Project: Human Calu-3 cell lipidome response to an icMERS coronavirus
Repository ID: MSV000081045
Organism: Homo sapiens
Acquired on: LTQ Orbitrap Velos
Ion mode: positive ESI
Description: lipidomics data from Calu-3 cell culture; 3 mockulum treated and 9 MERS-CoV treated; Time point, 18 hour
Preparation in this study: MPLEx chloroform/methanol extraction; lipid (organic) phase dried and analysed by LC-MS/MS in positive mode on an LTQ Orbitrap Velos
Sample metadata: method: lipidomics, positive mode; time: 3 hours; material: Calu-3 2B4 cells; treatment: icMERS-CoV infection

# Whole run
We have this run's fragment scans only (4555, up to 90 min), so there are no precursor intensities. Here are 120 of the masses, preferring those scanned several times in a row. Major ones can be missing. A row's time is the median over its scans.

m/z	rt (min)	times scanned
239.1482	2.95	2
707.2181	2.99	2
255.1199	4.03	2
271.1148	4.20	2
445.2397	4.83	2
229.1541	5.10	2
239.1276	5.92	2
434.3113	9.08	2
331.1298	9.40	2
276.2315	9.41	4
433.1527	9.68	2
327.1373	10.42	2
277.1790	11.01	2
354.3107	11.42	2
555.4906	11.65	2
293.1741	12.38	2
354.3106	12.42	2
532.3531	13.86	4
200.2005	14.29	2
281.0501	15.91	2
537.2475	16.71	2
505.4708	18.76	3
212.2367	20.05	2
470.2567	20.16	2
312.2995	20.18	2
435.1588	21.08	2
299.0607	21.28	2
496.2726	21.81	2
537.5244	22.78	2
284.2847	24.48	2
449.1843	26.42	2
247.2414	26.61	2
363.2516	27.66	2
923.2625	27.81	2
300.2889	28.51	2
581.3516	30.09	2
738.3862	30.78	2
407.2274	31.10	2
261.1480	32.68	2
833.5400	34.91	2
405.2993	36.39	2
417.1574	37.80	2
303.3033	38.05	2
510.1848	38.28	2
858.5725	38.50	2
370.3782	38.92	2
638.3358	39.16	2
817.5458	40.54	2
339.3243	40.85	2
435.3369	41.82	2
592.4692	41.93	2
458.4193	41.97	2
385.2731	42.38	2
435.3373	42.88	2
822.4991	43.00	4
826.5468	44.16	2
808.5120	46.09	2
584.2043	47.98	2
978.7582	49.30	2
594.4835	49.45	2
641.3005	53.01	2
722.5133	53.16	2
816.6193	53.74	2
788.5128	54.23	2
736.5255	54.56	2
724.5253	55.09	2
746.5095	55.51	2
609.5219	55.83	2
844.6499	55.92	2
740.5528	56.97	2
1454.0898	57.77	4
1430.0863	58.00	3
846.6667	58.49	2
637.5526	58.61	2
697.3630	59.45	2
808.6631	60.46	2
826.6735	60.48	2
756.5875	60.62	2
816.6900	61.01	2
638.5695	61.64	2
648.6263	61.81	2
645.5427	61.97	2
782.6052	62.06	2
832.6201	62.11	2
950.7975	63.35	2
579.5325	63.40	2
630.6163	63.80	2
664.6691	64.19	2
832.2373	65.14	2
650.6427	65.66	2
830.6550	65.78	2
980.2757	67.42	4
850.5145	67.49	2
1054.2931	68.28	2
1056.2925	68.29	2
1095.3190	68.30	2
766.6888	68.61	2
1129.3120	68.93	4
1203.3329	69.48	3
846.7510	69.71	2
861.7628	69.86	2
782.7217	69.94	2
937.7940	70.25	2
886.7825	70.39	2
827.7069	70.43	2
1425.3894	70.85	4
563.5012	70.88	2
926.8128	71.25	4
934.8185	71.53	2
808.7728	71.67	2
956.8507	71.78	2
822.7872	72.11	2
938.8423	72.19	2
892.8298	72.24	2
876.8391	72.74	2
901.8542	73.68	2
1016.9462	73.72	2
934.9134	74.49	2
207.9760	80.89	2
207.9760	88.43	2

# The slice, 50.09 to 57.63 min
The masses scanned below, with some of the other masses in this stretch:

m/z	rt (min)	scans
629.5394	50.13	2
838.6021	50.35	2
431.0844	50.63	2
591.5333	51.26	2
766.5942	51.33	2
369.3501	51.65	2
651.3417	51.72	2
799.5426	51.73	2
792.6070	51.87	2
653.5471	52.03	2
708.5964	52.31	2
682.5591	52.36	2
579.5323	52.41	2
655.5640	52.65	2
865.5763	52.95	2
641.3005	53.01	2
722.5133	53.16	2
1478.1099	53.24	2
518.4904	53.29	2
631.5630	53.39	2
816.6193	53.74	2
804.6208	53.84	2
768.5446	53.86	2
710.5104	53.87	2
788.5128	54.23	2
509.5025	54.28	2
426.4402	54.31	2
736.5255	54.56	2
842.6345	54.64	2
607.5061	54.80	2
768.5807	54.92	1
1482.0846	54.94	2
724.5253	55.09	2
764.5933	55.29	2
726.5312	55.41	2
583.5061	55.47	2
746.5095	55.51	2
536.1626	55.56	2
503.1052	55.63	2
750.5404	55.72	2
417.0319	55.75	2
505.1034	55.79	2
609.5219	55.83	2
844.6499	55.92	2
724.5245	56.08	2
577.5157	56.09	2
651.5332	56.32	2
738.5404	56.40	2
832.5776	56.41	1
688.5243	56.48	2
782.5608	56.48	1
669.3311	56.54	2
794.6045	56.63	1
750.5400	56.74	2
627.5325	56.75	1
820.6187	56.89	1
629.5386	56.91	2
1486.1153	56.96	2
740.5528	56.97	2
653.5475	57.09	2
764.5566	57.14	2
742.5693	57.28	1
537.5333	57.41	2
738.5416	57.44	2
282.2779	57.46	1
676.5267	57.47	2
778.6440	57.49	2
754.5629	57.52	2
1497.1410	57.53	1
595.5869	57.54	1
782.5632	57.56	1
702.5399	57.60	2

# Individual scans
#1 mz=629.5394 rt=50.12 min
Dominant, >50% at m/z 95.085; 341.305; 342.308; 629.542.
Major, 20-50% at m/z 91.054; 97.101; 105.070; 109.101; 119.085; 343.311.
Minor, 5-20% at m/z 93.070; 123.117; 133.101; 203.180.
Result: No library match. Formula: undetermined. Low-mass fragments fit 133.101 C10H13+, 123.117 C9H15+, 119.085 C9H11+, 109.101 C8H13+, 105.070 C8H9+, 97.101 C7H13+, 95.085 C7H11+, 93.070 C7H9+, 91.054 C7H7+.

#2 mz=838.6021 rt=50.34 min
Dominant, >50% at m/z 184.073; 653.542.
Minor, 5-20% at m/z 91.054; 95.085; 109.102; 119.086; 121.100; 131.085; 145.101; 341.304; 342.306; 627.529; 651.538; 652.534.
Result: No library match. Formula: undetermined. Low-mass fragments fit 145.101 C11H13+, 131.085 C10H11+, 119.086 C9H11+, 109.102 C8H13+, 95.085 C7H11+, 91.054 C7H7+.

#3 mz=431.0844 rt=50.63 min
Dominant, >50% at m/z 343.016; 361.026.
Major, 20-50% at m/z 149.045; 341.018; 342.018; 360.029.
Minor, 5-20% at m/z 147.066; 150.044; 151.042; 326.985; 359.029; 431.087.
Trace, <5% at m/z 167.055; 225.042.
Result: Reads as metal adduct ion.

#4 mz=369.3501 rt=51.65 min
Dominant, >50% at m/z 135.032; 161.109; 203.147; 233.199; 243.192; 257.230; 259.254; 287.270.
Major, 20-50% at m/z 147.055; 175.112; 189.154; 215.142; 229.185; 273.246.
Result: The ion is C27H45+. A better scan would help confirm this.

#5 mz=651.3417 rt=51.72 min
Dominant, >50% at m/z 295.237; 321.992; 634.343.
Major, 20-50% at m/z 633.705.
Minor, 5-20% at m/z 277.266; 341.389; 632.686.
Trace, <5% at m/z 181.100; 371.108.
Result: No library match. Candidate ion formulas, none certain: C30H56N2O9PS+, score 0.28.

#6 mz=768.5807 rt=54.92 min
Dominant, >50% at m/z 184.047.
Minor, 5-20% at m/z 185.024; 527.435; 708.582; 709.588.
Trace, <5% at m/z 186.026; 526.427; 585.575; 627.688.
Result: Tentative composition C44H81NO7P+. What was isolated is the M+2 isotope of that ion.

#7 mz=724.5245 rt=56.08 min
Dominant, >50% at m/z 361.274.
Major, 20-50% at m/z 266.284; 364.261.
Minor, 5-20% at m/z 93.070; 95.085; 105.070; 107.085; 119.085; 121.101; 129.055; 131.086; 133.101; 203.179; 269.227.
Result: The ion is C41H75NO7P+.
Annotated peaks:
  93.070: C7H9+
  95.085: C7H11+
  105.070: C8H9+
  107.085: C8H11+
  119.085: C9H11+
  121.101: C9H13+
  129.055: C6H9O3+
  131.086: C10H11+
  133.101: C10H13+
  203.179: C15H23+
  266.284: C18H36N+
  269.227: C20H29+
  361.274: C23H37O3+
  364.261: C18H39NO4P+

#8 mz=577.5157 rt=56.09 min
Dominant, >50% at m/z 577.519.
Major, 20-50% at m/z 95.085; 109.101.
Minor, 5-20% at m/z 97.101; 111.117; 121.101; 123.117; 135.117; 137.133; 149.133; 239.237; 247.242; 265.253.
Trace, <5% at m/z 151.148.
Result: The ion is C37H69O4+.
Annotated peaks:
  95.085: C7H11+
  97.101: C7H13+
  109.101: C8H13+
  111.117: C8H15+
  121.101: C9H13+
  123.117: C9H15+
  135.117: C10H15+
  137.133: C10H17+
  149.133: C11H17+
  151.148: C11H19+
  239.237: C16H31O+
  247.242: C18H31+
  265.253: C18H33O+
  577.519: C37H69O4+ (precursor)

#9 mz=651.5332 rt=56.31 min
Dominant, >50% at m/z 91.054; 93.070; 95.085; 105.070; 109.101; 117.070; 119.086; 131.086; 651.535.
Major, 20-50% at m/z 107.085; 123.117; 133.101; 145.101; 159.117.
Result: Likely formula C43H72O5 ([M+H-H2O]+, ion C43H71O4+).
Annotated peaks:
  91.054: C7H7+
  93.070: C7H9+
  95.085: C7H11+
  105.070: C8H9+
  107.085: C8H11+
  109.101: C8H13+
  117.070: C9H9+
  119.086: C9H11+
  123.117: C9H15+
  131.086: C10H11+
  133.101: C10H13+
  145.101: C11H13+
  159.117: C12H15+
  651.535: C43H71O4+ (precursor)

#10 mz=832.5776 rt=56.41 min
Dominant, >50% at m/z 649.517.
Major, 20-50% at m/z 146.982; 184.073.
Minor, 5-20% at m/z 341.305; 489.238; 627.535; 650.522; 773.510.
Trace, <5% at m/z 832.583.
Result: Likely formula C46H84NO8P ([M+Na]+, ion C46H84NNaO8P+). Likely class: Glycerophospholipids.
Annotated peaks:
  146.982: C2H5NaO4P+
  341.305: C21H41O3+
  489.238: C25H39NaO6P+
  773.510: C43H75NaO8P+ (loss of C3H9N)
  832.583: C46H84NNaO8P+ (precursor)

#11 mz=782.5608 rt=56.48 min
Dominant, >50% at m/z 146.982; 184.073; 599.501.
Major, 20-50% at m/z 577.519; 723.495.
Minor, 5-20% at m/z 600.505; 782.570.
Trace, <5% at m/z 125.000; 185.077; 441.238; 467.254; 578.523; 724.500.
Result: The ion is C42H82NNaO8P+.
Annotated peaks:
  146.982: C2H5NaO4P+
  467.254: C23H41NaO6P+
  723.495: C39H73NaO8P+ (loss of C3H9N)
  782.570: C42H82NNaO8P+ (precursor)

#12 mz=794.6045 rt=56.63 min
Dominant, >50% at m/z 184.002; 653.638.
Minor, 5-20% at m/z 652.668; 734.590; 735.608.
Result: A weak lead: PC 38:3, C46H86NO8P, [M+H-H2O]+. A better scan would help confirm this.
Annotated peaks:
  735.608: C45H84O5P+ (loss of CHNO2)

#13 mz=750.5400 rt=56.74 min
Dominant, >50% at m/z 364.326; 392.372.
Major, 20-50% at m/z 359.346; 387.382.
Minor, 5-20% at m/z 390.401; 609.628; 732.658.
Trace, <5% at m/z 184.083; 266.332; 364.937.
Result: The ion is C43H77NO7P+. A better scan would help confirm this. Some main peaks are unassigned, so the spectrum may be mixed.

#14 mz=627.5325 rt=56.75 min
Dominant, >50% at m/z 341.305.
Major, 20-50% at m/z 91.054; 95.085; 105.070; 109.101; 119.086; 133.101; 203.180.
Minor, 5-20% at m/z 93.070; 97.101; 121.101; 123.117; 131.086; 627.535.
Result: Likely formula C41H72O5 ([M+H-H2O]+, ion C41H71O4+).
Annotated peaks:
  91.054: C7H7+
  93.070: C7H9+
  95.085: C7H11+
  97.101: C7H13+
  105.070: C8H9+
  109.101: C8H13+
  119.086: C9H11+
  121.101: C9H13+
  123.117: C9H15+
  131.086: C10H11+
  133.101: C10H13+
  203.180: C15H23+
  341.305: C21H41O3+
  627.535: C41H71O4+ (precursor)

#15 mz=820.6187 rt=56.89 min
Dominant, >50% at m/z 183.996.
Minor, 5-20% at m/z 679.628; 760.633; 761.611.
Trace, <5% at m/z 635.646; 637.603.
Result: Tentative composition C48H87NO7P+. A better scan would help confirm this.

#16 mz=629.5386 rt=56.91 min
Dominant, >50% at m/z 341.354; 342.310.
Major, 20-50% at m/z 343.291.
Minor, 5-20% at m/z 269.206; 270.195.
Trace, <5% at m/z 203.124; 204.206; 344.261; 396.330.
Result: Tentative composition C41H71O4+. What was isolated is the M+2 isotope of that ion.

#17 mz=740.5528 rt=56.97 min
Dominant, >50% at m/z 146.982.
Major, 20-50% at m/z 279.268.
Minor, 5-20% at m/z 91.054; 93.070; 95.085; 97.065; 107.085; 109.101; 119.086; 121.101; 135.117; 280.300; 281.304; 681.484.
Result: Likely formula C40H80NO7P ([M+Na]+, ion C40H80NNaO7P+). Likely class: Glycerophospholipids.
Annotated peaks:
  91.054: C7H7+
  93.070: C7H9+
  95.085: C7H11+
  97.065: C6H9O+
  107.085: C8H11+
  109.101: C8H13+
  119.086: C9H11+
  121.101: C9H13+
  135.117: C10H15+
  146.982: C2H5NaO4P+
  279.268: C19H35O+
  280.300: C19H38N+
  681.484: C37H71NaO7P+ (loss of C3H9N)

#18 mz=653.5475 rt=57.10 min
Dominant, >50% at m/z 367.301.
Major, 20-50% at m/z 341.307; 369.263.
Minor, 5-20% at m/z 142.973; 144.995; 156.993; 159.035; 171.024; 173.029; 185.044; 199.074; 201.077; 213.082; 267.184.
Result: The ion is C43H73O4+. Likely class: Glycerolipids. A better scan would help confirm this.
Annotated peaks:
  367.301: C26H39O+

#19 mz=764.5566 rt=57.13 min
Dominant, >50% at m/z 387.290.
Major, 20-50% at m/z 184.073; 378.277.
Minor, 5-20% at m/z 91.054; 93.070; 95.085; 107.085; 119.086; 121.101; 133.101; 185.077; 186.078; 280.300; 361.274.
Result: The ion is C44H79NO7P+.
Annotated peaks:
  91.054: C7H7+
  93.070: C7H9+
  95.085: C7H11+
  107.085: C8H11+
  119.086: C9H11+
  121.101: C9H13+
  133.101: C10H13+
  184.073: C5H15NO4P+
  280.300: C19H38N+
  361.274: C23H37O3+
  378.277: C19H41NO4P+
  387.290: C25H39O3+

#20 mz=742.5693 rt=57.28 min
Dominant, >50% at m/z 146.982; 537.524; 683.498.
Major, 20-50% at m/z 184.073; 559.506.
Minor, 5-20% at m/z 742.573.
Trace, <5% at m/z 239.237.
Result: Tentative composition C40H82NNaO7P+. Likely class: Glycerophospholipids.
Annotated peaks:
  146.982: C2H5NaO4P+
  537.524: C35H69O3+
  683.498: C37H73NaO7P+ (loss of C3H9N)
  742.573: C40H82NNaO7P+ (precursor)

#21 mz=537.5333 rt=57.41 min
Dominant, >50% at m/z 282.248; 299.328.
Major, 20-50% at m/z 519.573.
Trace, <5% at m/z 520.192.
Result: Tentative composition C34H69N2O2+. A better scan would help confirm this.

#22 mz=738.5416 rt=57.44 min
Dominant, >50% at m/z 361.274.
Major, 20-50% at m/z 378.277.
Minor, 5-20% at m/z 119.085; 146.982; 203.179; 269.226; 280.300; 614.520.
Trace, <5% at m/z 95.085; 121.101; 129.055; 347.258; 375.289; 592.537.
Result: The ion is C42H77NO7P+. Likely class: Glycerophospholipids.
Annotated peaks:
  119.085: C9H11+
  121.101: C9H13+
  129.055: C6H9O3+
  203.179: C15H23+
  269.226: C20H29+
  280.300: C19H38N+
  347.258: C22H35O3+
  361.274: C23H37O3+
  375.289: C24H39O3+
  378.277: C19H41NO4P+

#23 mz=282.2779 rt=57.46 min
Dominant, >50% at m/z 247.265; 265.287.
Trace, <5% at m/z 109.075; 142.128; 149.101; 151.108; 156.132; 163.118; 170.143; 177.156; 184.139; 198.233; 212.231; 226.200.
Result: Tentative composition C18H36NO+. Some main peaks are unassigned, so the spectrum may be mixed.

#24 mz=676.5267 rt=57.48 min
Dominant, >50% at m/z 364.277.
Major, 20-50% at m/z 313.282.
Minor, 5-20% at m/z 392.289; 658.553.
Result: [M+H]+ of PE O-32:1, C37H74NO7P. A better scan would help confirm this.

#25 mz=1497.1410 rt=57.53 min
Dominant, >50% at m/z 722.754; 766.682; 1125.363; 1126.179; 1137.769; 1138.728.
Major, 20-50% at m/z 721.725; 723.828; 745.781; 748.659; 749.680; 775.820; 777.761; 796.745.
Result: Tentative composition C82H164NO17P2+. A better scan would help confirm this. Some main peaks are unassigned, so the spectrum may be mixed.

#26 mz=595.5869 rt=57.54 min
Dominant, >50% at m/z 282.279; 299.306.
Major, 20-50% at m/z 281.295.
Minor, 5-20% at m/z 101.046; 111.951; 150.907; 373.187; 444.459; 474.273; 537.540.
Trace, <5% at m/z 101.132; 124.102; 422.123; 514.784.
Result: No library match. Candidate ion formulas, none certain: C36H75N4O2+, score 0.27.

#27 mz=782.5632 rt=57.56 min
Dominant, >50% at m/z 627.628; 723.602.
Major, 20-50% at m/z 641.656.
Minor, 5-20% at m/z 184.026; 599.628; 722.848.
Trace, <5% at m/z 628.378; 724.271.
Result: The ion is C42H82NNaO8P+. A better scan would help confirm this.

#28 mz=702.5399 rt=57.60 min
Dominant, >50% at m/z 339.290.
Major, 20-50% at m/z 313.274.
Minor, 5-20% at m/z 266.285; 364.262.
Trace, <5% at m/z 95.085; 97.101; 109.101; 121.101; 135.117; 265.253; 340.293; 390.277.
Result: Likely formula C39H76NO7P ([M+H]+, ion C39H77NO7P+).
Annotated peaks:
  266.285: C18H36N+
  313.274: C19H37O3+
  339.290: C21H39O3+
  364.262: C18H39NO4P+

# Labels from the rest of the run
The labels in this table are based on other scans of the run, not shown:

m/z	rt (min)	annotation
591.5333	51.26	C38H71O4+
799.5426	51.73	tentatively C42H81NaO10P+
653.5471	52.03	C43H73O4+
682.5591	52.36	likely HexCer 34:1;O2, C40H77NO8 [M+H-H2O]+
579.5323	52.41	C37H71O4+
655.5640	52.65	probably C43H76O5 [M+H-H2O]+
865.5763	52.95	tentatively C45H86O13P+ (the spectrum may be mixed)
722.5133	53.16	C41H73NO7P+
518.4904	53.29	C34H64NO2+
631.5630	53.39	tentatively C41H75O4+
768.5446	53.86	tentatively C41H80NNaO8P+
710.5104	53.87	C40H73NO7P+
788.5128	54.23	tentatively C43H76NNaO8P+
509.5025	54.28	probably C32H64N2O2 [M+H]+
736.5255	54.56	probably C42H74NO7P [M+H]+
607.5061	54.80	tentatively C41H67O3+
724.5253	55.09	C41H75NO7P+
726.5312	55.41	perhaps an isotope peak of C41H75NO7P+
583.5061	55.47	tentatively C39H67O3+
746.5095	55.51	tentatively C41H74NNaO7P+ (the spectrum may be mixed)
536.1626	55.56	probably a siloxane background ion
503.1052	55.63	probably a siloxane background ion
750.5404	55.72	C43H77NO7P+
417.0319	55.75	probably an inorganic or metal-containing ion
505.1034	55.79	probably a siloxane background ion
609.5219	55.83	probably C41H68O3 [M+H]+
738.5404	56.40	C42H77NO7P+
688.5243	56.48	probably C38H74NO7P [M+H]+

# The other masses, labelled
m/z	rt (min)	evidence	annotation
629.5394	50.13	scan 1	unknown
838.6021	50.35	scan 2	unknown
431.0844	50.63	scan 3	probably a metal adduct ion
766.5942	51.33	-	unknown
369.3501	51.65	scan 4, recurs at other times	probably C27H45+ (perhaps background, or a peak's tail)
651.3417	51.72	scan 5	unknown
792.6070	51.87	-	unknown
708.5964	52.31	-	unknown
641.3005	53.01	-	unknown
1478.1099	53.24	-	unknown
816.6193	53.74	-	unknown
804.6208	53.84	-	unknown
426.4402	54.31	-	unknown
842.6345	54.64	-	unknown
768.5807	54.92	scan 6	perhaps an isotope peak of C44H81NO7P+
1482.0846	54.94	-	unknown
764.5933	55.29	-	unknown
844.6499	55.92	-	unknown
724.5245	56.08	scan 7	C41H75NO7P+
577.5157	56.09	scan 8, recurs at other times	C37H69O4+ (perhaps background, or a peak's tail)
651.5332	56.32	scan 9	probably C43H72O5 [M+H-H2O]+
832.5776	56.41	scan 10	probably C46H84NO8P [M+Na]+
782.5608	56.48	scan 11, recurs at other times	C42H82NNaO8P+ (perhaps background, or a peak's tail)
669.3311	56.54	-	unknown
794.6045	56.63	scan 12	tentatively PC 38:3, C46H86NO8P [M+H-H2O]+
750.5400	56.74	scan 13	probably C43H77NO7P+ (the spectrum may be mixed)
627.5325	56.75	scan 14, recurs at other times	probably C41H72O5 [M+H-H2O]+ (perhaps background, or a peak's tail)
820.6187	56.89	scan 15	tentatively C48H87NO7P+
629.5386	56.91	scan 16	perhaps an isotope peak of C41H71O4+
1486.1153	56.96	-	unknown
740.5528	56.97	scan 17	probably C40H80NO7P [M+Na]+
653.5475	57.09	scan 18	probably C43H73O4+
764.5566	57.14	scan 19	C44H79NO7P+
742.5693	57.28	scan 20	tentatively C40H82NNaO7P+
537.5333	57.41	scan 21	tentatively C34H69N2O2+
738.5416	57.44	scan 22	C42H77NO7P+
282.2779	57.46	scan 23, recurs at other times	tentatively C18H36NO+ (the spectrum may be mixed) (perhaps background, or a peak's tail)
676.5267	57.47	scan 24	likely PE O-32:1, C37H74NO7P [M+H]+
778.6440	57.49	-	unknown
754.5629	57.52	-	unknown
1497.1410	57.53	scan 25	tentatively C82H164NO17P2+ (the spectrum may be mixed)
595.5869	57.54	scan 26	unknown
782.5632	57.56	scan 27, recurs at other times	probably C42H82NNaO8P+ (perhaps background, or a peak's tail)
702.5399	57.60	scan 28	probably C39H76NO7P [M+H]+